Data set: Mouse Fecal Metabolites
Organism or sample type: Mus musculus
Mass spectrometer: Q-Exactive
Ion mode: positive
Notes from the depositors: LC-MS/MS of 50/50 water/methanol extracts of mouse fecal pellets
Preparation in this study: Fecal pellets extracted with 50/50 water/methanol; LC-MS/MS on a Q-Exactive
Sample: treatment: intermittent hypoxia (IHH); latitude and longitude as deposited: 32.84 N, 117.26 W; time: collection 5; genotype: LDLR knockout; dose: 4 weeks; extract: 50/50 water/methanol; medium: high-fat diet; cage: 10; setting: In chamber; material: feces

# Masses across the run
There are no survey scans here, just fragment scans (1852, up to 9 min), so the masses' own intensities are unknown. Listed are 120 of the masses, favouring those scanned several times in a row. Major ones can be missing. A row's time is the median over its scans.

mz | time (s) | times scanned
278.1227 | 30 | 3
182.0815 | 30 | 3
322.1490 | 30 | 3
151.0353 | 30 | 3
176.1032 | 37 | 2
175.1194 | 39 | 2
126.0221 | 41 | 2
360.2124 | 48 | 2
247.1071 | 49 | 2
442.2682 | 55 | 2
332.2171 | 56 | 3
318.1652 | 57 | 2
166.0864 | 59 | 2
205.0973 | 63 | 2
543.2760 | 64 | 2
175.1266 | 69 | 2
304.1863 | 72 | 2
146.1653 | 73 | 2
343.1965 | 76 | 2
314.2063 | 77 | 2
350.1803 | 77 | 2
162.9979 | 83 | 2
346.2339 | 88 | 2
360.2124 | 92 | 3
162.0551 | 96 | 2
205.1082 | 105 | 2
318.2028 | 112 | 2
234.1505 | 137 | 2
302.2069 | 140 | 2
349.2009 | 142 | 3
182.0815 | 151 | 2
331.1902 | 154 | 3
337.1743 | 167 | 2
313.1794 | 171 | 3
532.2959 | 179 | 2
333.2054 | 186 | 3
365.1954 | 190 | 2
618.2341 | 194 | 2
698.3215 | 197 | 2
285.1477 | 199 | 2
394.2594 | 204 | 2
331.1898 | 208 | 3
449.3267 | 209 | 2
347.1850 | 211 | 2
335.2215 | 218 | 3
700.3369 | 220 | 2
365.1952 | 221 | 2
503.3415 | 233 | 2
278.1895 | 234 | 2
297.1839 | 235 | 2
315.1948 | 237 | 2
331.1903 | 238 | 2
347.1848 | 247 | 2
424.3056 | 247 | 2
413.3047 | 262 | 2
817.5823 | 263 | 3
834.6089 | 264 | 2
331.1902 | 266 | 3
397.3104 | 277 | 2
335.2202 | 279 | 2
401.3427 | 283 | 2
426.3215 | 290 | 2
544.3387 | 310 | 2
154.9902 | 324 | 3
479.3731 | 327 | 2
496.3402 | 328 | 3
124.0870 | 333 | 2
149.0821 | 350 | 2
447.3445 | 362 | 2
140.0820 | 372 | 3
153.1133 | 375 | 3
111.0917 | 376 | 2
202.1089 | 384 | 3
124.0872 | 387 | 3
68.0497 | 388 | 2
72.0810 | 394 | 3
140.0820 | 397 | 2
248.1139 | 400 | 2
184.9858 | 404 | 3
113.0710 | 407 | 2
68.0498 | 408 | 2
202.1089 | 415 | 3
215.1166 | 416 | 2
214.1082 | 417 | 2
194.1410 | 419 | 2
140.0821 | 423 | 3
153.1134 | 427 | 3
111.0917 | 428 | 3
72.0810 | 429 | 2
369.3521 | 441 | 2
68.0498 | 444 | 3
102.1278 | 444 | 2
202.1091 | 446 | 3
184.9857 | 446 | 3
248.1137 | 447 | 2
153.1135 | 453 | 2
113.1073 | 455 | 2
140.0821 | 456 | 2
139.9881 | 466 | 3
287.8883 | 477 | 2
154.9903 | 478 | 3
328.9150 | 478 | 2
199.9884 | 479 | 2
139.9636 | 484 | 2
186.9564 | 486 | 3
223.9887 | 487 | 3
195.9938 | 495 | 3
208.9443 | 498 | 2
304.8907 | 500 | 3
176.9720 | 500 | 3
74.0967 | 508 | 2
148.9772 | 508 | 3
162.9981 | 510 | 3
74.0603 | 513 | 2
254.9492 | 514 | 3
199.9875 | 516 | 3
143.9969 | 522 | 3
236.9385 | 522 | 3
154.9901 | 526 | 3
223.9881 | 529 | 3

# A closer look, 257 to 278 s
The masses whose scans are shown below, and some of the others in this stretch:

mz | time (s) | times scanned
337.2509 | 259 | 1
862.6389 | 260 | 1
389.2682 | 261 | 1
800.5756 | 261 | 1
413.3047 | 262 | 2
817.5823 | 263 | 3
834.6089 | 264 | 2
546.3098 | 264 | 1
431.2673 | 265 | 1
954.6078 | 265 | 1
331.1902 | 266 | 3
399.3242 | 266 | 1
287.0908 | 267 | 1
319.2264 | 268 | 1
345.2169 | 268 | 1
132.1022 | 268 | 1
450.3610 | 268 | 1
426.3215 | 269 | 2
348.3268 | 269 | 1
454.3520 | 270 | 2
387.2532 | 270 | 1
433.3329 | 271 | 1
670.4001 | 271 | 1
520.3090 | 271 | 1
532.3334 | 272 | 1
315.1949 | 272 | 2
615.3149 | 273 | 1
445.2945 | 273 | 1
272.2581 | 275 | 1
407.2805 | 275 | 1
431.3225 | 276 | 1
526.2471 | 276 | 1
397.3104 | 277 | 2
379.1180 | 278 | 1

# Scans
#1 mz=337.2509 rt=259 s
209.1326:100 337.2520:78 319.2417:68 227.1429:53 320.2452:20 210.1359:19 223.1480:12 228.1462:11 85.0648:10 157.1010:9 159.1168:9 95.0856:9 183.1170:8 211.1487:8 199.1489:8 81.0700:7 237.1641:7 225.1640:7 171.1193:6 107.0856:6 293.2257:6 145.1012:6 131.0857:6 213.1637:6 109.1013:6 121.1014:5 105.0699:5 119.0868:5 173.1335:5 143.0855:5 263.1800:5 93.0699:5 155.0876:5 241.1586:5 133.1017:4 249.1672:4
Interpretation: Tentative composition C24H33O+. Confidence 0.84.
Peak assignments:
  81.0700 C6H9+
  85.0648 C5H9O+
  93.0699 C7H9+
  95.0856 C7H11+
  105.0699 C8H9+
  107.0856 C8H11+
  109.1013 C8H13+
  121.1014 C9H13+
  131.0857 C10H11+
  133.1017 C10H13+
  143.0855 C11H11+
  145.1012 C11H13+
  157.1010 C12H13+
  159.1168 C12H15+
  173.1335 C13H17+
  183.1170 C14H15+
  199.1489 C15H19+
  209.1326 C16H17+
  211.1487 C16H19+
  213.1637 C16H21+
  223.1480 C17H19+
  225.1640 C17H21+
  227.1429 C16H19O+
  237.1641 C18H21+
  241.1586 C17H21O+ (loss of C7H12)
  263.1800 C20H23+ (loss of C4H10O)
  293.2257 C22H29+ (loss of C2H4O)
  319.2417 C24H31+ (loss of H2O)
  337.2520 C24H33O+ (precursor)

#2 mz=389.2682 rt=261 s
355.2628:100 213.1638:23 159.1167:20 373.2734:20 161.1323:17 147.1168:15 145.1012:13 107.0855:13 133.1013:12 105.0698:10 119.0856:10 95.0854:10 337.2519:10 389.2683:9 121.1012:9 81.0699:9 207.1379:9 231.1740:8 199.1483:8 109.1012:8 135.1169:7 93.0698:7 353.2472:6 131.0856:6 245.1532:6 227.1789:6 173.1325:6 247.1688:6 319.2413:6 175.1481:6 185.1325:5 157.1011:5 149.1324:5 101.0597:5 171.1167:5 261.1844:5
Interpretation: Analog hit: Muricholic acid | CC(CCC(=O)O)C1CCC2C3C(O)C(O)C4CC(O)CCC4(C)C3CCC12C | [M+H-2H2O]+ | delta +15.9949 | +O. (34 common, 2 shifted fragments) That gives C24H37O4+. Suggests an extra oxygen (hydroxylated or oxidized form). The link is tentative.
Peak assignments:
  81.0699 C6H9+
  93.0698 C7H9+
  95.0854 C7H11+
  101.0597 C5H9O2+
  105.0698 C8H9+
  107.0855 C8H11+
  109.1012 C8H13+
  119.0856 C9H11+
  121.1012 C9H13+
  131.0856 C10H11+
  133.1013 C10H13+
  135.1169 C10H15+
  145.1012 C11H13+
  147.1168 C11H15+
  149.1324 C11H17+
  157.1011 C12H13+
  159.1167 C12H15+
  161.1323 C12H17+
  173.1325 C13H17+
  175.1481 C13H19+
  185.1325 C14H17+
  199.1483 C15H19+
  207.1379 C13H19O2+
  213.1638 C16H21+
  227.1789 C17H23+
  231.1740 C16H23O+
  245.1532 C16H21O2+
  353.2472 C24H33O2+ (loss of 2 H2O)
  389.2683 C24H37O4+ (precursor)

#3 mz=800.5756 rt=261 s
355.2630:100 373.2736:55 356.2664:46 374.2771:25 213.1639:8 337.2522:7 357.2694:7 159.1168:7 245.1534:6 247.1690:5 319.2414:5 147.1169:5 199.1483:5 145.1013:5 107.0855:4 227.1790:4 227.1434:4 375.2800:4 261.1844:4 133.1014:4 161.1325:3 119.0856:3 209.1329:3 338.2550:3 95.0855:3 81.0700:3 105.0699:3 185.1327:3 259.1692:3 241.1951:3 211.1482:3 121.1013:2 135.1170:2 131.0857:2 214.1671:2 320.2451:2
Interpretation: Tentative composition C40H82NO14+. The call may need more than this one scan. Confidence 0.57.
Peak assignments:
  107.0855 C8H11+
  145.1013 C11H13+
  147.1169 C11H15+
  159.1168 C12H15+
  199.1483 C15H19+
  213.1639 C16H21+
  245.1534 C16H21O2+
  247.1690 C16H23O2+
  319.2414 C24H31+
  337.2522 C24H33O+
  355.2630 C24H35O2+
  373.2736 C24H37O3+
Chance of each structure for C40H78O14 [M+NH4]+:
  CCCCCCCCCCCCCCCC(=O)OCCOCCOCCOCCOCCOCCOCCOCCOCCOCCOCCOC(C)=O: 0.24
  CCCCCCCCCCCCCCCC(=O)OCCOCCOCCOCCOCCOCCOCCOCCOCCOCCOCCC(=O)OC: 0.05
  none of these: 0.71

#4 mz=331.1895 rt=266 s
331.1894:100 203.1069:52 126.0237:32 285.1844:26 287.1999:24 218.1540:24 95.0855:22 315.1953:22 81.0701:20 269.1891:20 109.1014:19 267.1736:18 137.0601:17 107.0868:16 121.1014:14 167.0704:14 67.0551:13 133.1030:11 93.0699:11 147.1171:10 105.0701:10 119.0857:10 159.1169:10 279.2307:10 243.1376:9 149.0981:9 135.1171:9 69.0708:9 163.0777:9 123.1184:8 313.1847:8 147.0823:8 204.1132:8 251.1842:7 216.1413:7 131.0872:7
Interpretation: Composition C20H27O4+; not identified further. Confidence 0.99.
Peak assignments:
  67.0551 C5H7+
  69.0708 C5H9+
  81.0701 C6H9+
  93.0699 C7H9+
  95.0855 C7H11+
  105.0701 C8H9+
  109.1014 C8H13+
  119.0857 C9H11+
  121.1014 C9H13+
  135.1171 C10H15+
  137.0601 C8H9O2+
  147.1171 C11H15+
  159.1169 C12H15+
  167.0704 C9H11O3+
  203.1069 C13H15O2+
  204.1132 C13H16O2+•
  243.1376 C16H19O2+ (loss of C4H8O2)
  267.1736 C19H23O+ (loss of CH2O2 + H2O)
  269.1891 C19H25O+ (loss of CH2O3)
  285.1844 C19H25O2+ (loss of CH2O2)
  287.1999 C19H27O2+ (loss of CO2)
  331.1894 C20H27O4+ (precursor)

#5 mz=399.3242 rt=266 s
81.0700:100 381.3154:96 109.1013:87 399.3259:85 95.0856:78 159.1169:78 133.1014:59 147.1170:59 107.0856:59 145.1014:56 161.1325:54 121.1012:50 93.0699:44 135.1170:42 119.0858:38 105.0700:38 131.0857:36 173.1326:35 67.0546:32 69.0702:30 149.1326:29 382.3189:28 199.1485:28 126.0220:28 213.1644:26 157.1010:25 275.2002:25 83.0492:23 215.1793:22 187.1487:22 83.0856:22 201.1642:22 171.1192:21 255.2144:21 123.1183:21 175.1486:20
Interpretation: Composition C27H43O2+; not identified further. Confidence 1.00. Class: Steroids and steroid derivatives.
Peak assignments:
  67.0546 C5H7+
  69.0702 C5H9+
  81.0700 C6H9+
  83.0492 C5H7O+
  83.0856 C6H11+
  93.0699 C7H9+
  95.0856 C7H11+
  105.0700 C8H9+
  107.0856 C8H11+
  109.1013 C8H13+
  119.0858 C9H11+
  121.1012 C9H13+
  131.0857 C10H11+
  133.1014 C10H13+
  135.1170 C10H15+
  145.1014 C11H13+
  147.1170 C11H15+
  149.1326 C11H17+
  157.1010 C12H13+
  159.1169 C12H15+
  161.1325 C12H17+
  173.1326 C13H17+
  175.1486 C13H19+
  187.1487 C14H19+
  199.1485 C15H19+
  201.1642 C15H21+
  213.1644 C16H21+
  215.1793 C16H23+
  275.2002 C18H27O2+
  381.3154 C27H41O+ (loss of H2O)
  399.3259 C27H43O2+ (precursor)

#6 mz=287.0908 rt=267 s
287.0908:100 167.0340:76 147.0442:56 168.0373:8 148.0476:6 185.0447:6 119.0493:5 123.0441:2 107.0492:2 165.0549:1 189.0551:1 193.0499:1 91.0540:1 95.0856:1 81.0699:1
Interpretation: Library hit: Sakuranetin; C16H14O5; [M+H]+; COc1cc(O)c2c(c1)OC(c1ccc(O)cc1)CC2=O. Stereochemistry is not determined. Compound class: Phenylpropanoids and polyketides / Flavonoids.
Peak assignments:
  91.0540 C7H7+ benzyl/tropylium
  107.0492 C7H7O+
  119.0493 C8H7O+
  123.0441 C7H7O2+
  147.0442 C9H7O2+
  165.0549 C9H9O3+
  167.0340 C8H7O4+
  287.0908 C16H15O5+ (precursor)

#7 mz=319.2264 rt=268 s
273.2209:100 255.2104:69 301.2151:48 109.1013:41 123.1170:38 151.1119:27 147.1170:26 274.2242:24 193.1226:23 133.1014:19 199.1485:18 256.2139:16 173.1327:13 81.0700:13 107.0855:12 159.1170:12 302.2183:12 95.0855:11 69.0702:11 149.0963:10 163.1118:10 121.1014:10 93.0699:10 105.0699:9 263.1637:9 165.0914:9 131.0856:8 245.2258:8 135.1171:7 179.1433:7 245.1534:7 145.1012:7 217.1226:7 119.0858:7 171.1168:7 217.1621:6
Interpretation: Composition C20H31O3+; not identified further. Confidence 1.00. Class: Prenol lipids.
Peak assignments:
  69.0702 C5H9+
  81.0700 C6H9+
  93.0699 C7H9+
  95.0855 C7H11+
  105.0699 C8H9+
  107.0855 C8H11+
  109.1013 C8H13+
  119.0858 C9H11+
  121.1014 C9H13+
  123.1170 C9H15+
  131.0856 C10H11+
  133.1014 C10H13+
  135.1171 C10H15+
  145.1012 C11H13+
  147.1170 C11H15+
  149.0963 C10H13O+
  151.1119 C10H15O+
  159.1170 C12H15+
  163.1118 C11H15O+
  165.0914 C10H13O2+
  171.1168 C13H15+
  173.1327 C13H17+
  179.1433 C12H19O+
  193.1226 C12H17O2+
  199.1485 C15H19+
  217.1226 C14H17O2+
  245.1534 C16H21O2+ (loss of C4H10O)
  245.2258 C18H29+ (loss of C2H2O3)
  255.2104 C19H27+ (loss of CH2O2 + H2O)
  263.1637 C16H23O3+ (loss of C4H8)
  273.2209 C19H29O+ (loss of CH2O2)
  301.2151 C20H29O2+ (loss of H2O)

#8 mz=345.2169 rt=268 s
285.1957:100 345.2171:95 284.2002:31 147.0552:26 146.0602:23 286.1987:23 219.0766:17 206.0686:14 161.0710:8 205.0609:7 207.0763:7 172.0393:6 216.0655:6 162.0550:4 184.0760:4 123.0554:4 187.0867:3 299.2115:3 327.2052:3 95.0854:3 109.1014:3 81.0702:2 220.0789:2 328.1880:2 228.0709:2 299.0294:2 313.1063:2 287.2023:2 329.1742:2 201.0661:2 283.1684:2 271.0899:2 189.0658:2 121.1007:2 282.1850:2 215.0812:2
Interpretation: Likely formula C20H28N2O3 ([M+H]+, ion C20H29N2O3+). Confidence 0.86.
Peak assignments:
  146.0602 C9H8NO+
  147.0552 C8H7N2O+
  161.0710 C9H9N2O+
  162.0550 C9H8NO2+
  172.0393 C10H6NO2+
  205.0609 C10H9N2O3+
  206.0686 C10H10N2O3+•
  207.0763 C10H11N2O3+
  216.0655 C12H10NO3+
  219.0766 C11H11N2O3+
  284.2002 C19H26NO+ (loss of CH3NO2)
  285.1957 C18H25N2O+ (loss of C2H4O2)
  345.2171 C20H29N2O3+ (precursor)

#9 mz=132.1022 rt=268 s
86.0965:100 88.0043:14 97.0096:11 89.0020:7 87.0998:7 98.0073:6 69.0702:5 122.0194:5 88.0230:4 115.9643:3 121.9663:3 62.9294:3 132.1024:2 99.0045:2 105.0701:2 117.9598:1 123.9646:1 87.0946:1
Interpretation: Likely formula C6H13NO2 ([M+H]+, ion C6H14NO2+). Confidence 0.99. Class: Carboxylic acids and derivatives.
Peak assignments:
  69.0702 C5H9+ (loss of CH5NO2)
  86.0965 C5H12N+ (loss of CH2O2)
  132.1024 C6H14NO2+ (precursor)
Chance of each structure for C6H13NO2 [M+H]+:
  Leucine, CC(C)CC(N)C(=O)O: 0.13
  Isoleucine, CCC(C)C(N)C(=O)O: 0.06
  Norleucine, CCCCC(N)C(=O)O: 0.04
  none of these: 0.77

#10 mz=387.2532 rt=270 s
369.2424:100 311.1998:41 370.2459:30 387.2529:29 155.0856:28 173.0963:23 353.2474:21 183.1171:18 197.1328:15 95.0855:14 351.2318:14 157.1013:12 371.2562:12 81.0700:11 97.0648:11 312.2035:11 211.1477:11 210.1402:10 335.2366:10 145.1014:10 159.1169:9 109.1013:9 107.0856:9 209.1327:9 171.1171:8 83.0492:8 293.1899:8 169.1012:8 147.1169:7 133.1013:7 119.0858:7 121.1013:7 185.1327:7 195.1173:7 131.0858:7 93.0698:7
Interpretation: Composition C24H35O4+; not identified further. Confidence 1.00. Class: Steroids and steroid derivatives.
Peak assignments:
  81.0700 C6H9+
  83.0492 C5H7O+
  93.0698 C7H9+
  95.0855 C7H11+
  97.0648 C6H9O+
  107.0856 C8H11+
  109.1013 C8H13+
  119.0858 C9H11+
  121.1013 C9H13+
  131.0858 C10H11+
  133.1013 C10H13+
  145.1014 C11H13+
  147.1169 C11H15+
  155.0856 C12H11+
  157.1013 C12H13+
  159.1169 C12H15+
  169.1012 C13H13+
  171.1171 C13H15+
  173.0963 C12H13O+
  183.1171 C14H15+
  185.1327 C14H17+
  195.1173 C15H15+
  197.1328 C15H17+
  209.1327 C16H17+
  210.1402 C16H18+•
  211.1477 C16H19+
  293.1899 C21H25O+
  311.1998 C21H27O2+ (loss of C3H8O2)
  351.2318 C24H31O2+ (loss of 2 H2O)
  369.2424 C24H33O3+ (loss of H2O)
  387.2529 C24H35O4+ (precursor)
Chance of each structure:
  12alpha-hydroxy-3-oxochola-4,6-dien-24-oate, CC(CCC(=O)O)C1CCC2C3C=CC4=CC(=O)CCC4(C)C3CC(O)C12C as [M+H]+: 0.30
  7alpha,12alpha-dihydroxy-3-oxochol-4-en-24-oate, CC(CCC(=O)O)C1CCC2C3C(O)CC4=CC(=O)CCC4(C)C3CC(O)C12C as [M+H-H2O]+: 0.05
  none of these: 0.65

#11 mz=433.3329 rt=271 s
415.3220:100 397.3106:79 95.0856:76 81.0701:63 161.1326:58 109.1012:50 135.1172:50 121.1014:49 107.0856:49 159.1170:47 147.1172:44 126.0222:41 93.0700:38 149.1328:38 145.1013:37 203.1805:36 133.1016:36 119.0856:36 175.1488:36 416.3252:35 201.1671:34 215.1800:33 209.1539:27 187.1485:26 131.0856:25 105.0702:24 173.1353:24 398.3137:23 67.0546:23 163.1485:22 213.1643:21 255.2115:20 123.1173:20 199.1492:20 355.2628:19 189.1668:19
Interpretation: Composition C27H45O4+; not identified further. Confidence 1.00. Class: Steroids and steroid derivatives.
Peak assignments:
  67.0546 C5H7+
  81.0701 C6H9+
  93.0700 C7H9+
  95.0856 C7H11+
  105.0702 C8H9+
  107.0856 C8H11+
  109.1012 C8H13+
  119.0856 C9H11+
  121.1014 C9H13+
  123.1173 C9H15+
  131.0856 C10H11+
  133.1016 C10H13+
  135.1172 C10H15+
  145.1013 C11H13+
  147.1172 C11H15+
  149.1328 C11H17+
  159.1170 C12H15+
  161.1326 C12H17+
  163.1485 C12H19+
  175.1488 C13H19+
  187.1485 C14H19+
  199.1492 C15H19+
  203.1805 C15H23+
  209.1539 C13H21O2+
  213.1643 C16H21+
  215.1800 C16H23+
  255.2115 C19H27+
  355.2628 C24H35O2+
  397.3106 C27H41O2+ (loss of 2 H2O)
  415.3220 C27H43O3+ (loss of H2O)

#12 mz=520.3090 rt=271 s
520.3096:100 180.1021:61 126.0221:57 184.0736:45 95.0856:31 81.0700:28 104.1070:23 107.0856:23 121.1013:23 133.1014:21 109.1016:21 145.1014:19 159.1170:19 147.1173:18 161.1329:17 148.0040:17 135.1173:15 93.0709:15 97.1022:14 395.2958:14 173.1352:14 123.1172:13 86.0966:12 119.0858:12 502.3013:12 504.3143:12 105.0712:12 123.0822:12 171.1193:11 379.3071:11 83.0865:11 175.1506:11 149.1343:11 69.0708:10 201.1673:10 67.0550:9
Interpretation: Precursor ion composition C29H46NO5S+; no structure assigned.
Peak assignments:
  67.0550 C5H7+
  69.0708 C5H9+
  81.0700 C6H9+
  83.0865 C6H11+
  86.0966 C5H12N+
  93.0709 C7H9+
  95.0856 C7H11+
  97.1022 C7H13+
  104.1070 C5H14NO+
  107.0856 C8H11+
  109.1016 C8H13+
  119.0858 C9H11+
  121.1013 C9H13+
  123.1172 C9H15+
  126.0221 C2H8NO3S+
  133.1014 C10H13+
  135.1173 C10H15+
  145.1014 C11H13+
  147.1173 C11H15+
  159.1170 C12H15+
  161.1329 C12H17+
  171.1193 C10H19S+
  173.1352 C10H21S+
  175.1506 C10H23S+
  180.1021 C10H14NO2+
  201.1673 C12H25S+
  379.3071 C23H41NO3+•
  502.3013 C29H44NO4S+ (loss of H2O)
  520.3096 C29H46NO5S+ (precursor)

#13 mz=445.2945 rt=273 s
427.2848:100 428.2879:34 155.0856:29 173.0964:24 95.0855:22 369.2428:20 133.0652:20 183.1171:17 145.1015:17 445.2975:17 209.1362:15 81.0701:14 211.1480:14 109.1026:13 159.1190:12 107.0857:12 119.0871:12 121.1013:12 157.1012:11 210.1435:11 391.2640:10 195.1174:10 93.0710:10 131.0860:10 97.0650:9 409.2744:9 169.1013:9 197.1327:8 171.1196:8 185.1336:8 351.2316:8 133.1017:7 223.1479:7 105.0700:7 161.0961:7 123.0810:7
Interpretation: Composition C27H41O5+; not identified further. Confidence 1.00. Class: Steroids and steroid derivatives.
Peak assignments:
  81.0701 C6H9+
  93.0710 C7H9+
  95.0855 C7H11+
  97.0650 C6H9O+
  105.0700 C8H9+
  107.0857 C8H11+
  121.1013 C9H13+
  123.0810 C8H11O+
  131.0860 C10H11+
  133.0652 C9H9O+
  133.1017 C10H13+
  145.1015 C11H13+
  155.0856 C12H11+
  157.1012 C12H13+
  161.0961 C11H13O+
  169.1013 C13H13+
  173.0964 C12H13O+
  183.1171 C14H15+
  185.1336 C14H17+
  195.1174 C15H15+
  197.1327 C15H17+
  211.1480 C16H19+
  223.1479 C17H19+
  351.2316 C24H31O2+
  369.2428 C24H33O3+ (loss of C3H8O2)
  391.2640 C27H35O2+ (loss of 3 H2O)
  409.2744 C27H37O3+ (loss of 2 H2O)
  427.2848 C27H39O4+ (loss of H2O)
  445.2975 C27H41O5+ (precursor)

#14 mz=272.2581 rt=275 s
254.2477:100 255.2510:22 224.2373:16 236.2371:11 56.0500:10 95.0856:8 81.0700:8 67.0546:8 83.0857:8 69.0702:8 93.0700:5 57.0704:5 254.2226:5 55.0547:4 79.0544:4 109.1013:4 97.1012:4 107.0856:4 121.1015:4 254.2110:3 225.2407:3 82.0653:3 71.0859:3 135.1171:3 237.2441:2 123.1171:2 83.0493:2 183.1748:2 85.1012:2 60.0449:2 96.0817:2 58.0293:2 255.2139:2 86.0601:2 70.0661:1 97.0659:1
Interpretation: Level 3: related to SPB 17:1;O2, with -CH2 (-14.0157 Da). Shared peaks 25, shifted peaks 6. That gives C16H33NO2 ([M+H]+). Likely change: one CH2 fewer (demethylated form or lower homolog). Treat the relationship as a lead only.
Peak assignments:
  55.0547 C4H7+
  56.0500 C3H6N+
  57.0704 C4H9+
  58.0293 C2H4NO+
  60.0449 C2H6NO+
  67.0546 C5H7+
  69.0702 C5H9+
  70.0661 C4H8N+
  71.0859 C5H11+
  79.0544 C6H7+
  81.0700 C6H9+
  82.0653 C5H8N+
  83.0493 C5H7O+
  83.0857 C6H11+
  85.1012 C6H13+
  86.0601 C4H8NO+
  93.0700 C7H9+
  95.0856 C7H11+
  96.0817 C6H10N+
  97.0659 C6H9O+
  97.1012 C7H13+
  107.0856 C8H11+
  109.1013 C8H13+
  121.1015 C9H13+
  123.1171 C9H15+
  135.1171 C10H15+
  224.2373 C15H30N+ (loss of CH4O2)
  236.2371 C16H30N+ (loss of 2 H2O)
  254.2477 C16H32NO+ (loss of H2O)

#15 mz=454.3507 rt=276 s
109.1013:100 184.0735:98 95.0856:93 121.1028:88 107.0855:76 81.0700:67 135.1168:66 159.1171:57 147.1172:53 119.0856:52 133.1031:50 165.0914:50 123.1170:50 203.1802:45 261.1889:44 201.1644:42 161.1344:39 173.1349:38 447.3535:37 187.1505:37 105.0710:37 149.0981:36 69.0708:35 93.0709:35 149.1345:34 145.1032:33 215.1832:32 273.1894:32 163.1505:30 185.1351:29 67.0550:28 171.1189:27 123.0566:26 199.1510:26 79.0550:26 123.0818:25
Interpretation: Fragments with one fitting formula: 159.1171 C12H15+, 147.1172 C11H15+, 135.1168 C10H15+, 123.1170 C9H15+, 119.0856 C9H11+, 109.1013 C8H13+, 107.0855 C8H11+, 105.0710 C8H9+, 95.0856 C7H11+, 93.0709 C7H9+, 81.0700 C6H9+, 79.0550 C6H7+, 69.0708 C5H9+, 67.0550 C5H7+. Formula: undetermined. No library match.

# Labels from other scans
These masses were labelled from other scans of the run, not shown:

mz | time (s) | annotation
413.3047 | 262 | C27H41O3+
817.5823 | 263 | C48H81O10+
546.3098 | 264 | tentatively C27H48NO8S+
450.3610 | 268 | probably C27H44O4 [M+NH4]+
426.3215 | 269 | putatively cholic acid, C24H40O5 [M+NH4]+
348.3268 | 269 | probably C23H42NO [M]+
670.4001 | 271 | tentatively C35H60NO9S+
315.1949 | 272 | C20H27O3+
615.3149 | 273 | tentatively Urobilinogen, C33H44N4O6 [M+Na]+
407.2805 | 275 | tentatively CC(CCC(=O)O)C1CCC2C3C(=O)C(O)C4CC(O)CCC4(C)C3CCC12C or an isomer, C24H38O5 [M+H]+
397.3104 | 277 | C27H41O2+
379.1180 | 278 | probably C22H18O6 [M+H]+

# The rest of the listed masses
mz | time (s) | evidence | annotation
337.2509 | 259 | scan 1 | tentatively C24H33O+
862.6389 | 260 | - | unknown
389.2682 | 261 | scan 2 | C24H37O4+
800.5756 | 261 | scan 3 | tentatively C40H82NO14+
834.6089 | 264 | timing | probably [2M+NH4]+ of the molecule that gives 426.3215 (putatively cholic acid)
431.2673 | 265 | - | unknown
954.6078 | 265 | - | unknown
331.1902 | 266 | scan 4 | C20H27O4+
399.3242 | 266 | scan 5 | C27H43O2+
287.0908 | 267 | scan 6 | putatively Sakuranetin, C16H14O5 [M+H]+
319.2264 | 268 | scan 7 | C20H31O3+
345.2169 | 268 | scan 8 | probably C20H28N2O3 [M+H]+
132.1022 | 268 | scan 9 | probably C6H13NO2 [M+H]+
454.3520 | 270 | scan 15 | unknown
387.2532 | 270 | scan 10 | C24H35O4+
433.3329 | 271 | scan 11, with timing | probably [M+H]+ of the molecule that gives 450.3610 (C27H44O4)
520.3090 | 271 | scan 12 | C29H46NO5S+
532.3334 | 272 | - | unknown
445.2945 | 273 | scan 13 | C27H41O5+
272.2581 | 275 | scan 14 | probably C16H33NO2 [M+H]+
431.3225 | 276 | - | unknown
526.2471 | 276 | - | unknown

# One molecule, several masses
- At 268 s, 2 masses probably come from one molecule, C27H44O4: 450.3610 [M+NH4]+ and 433.3329 [M+H]+.
- At 269 s, 2 masses probably come from one molecule, putatively cholic acid (C24H40O5): 426.3215 [M+NH4]+ and 834.6089 [2M+NH4]+.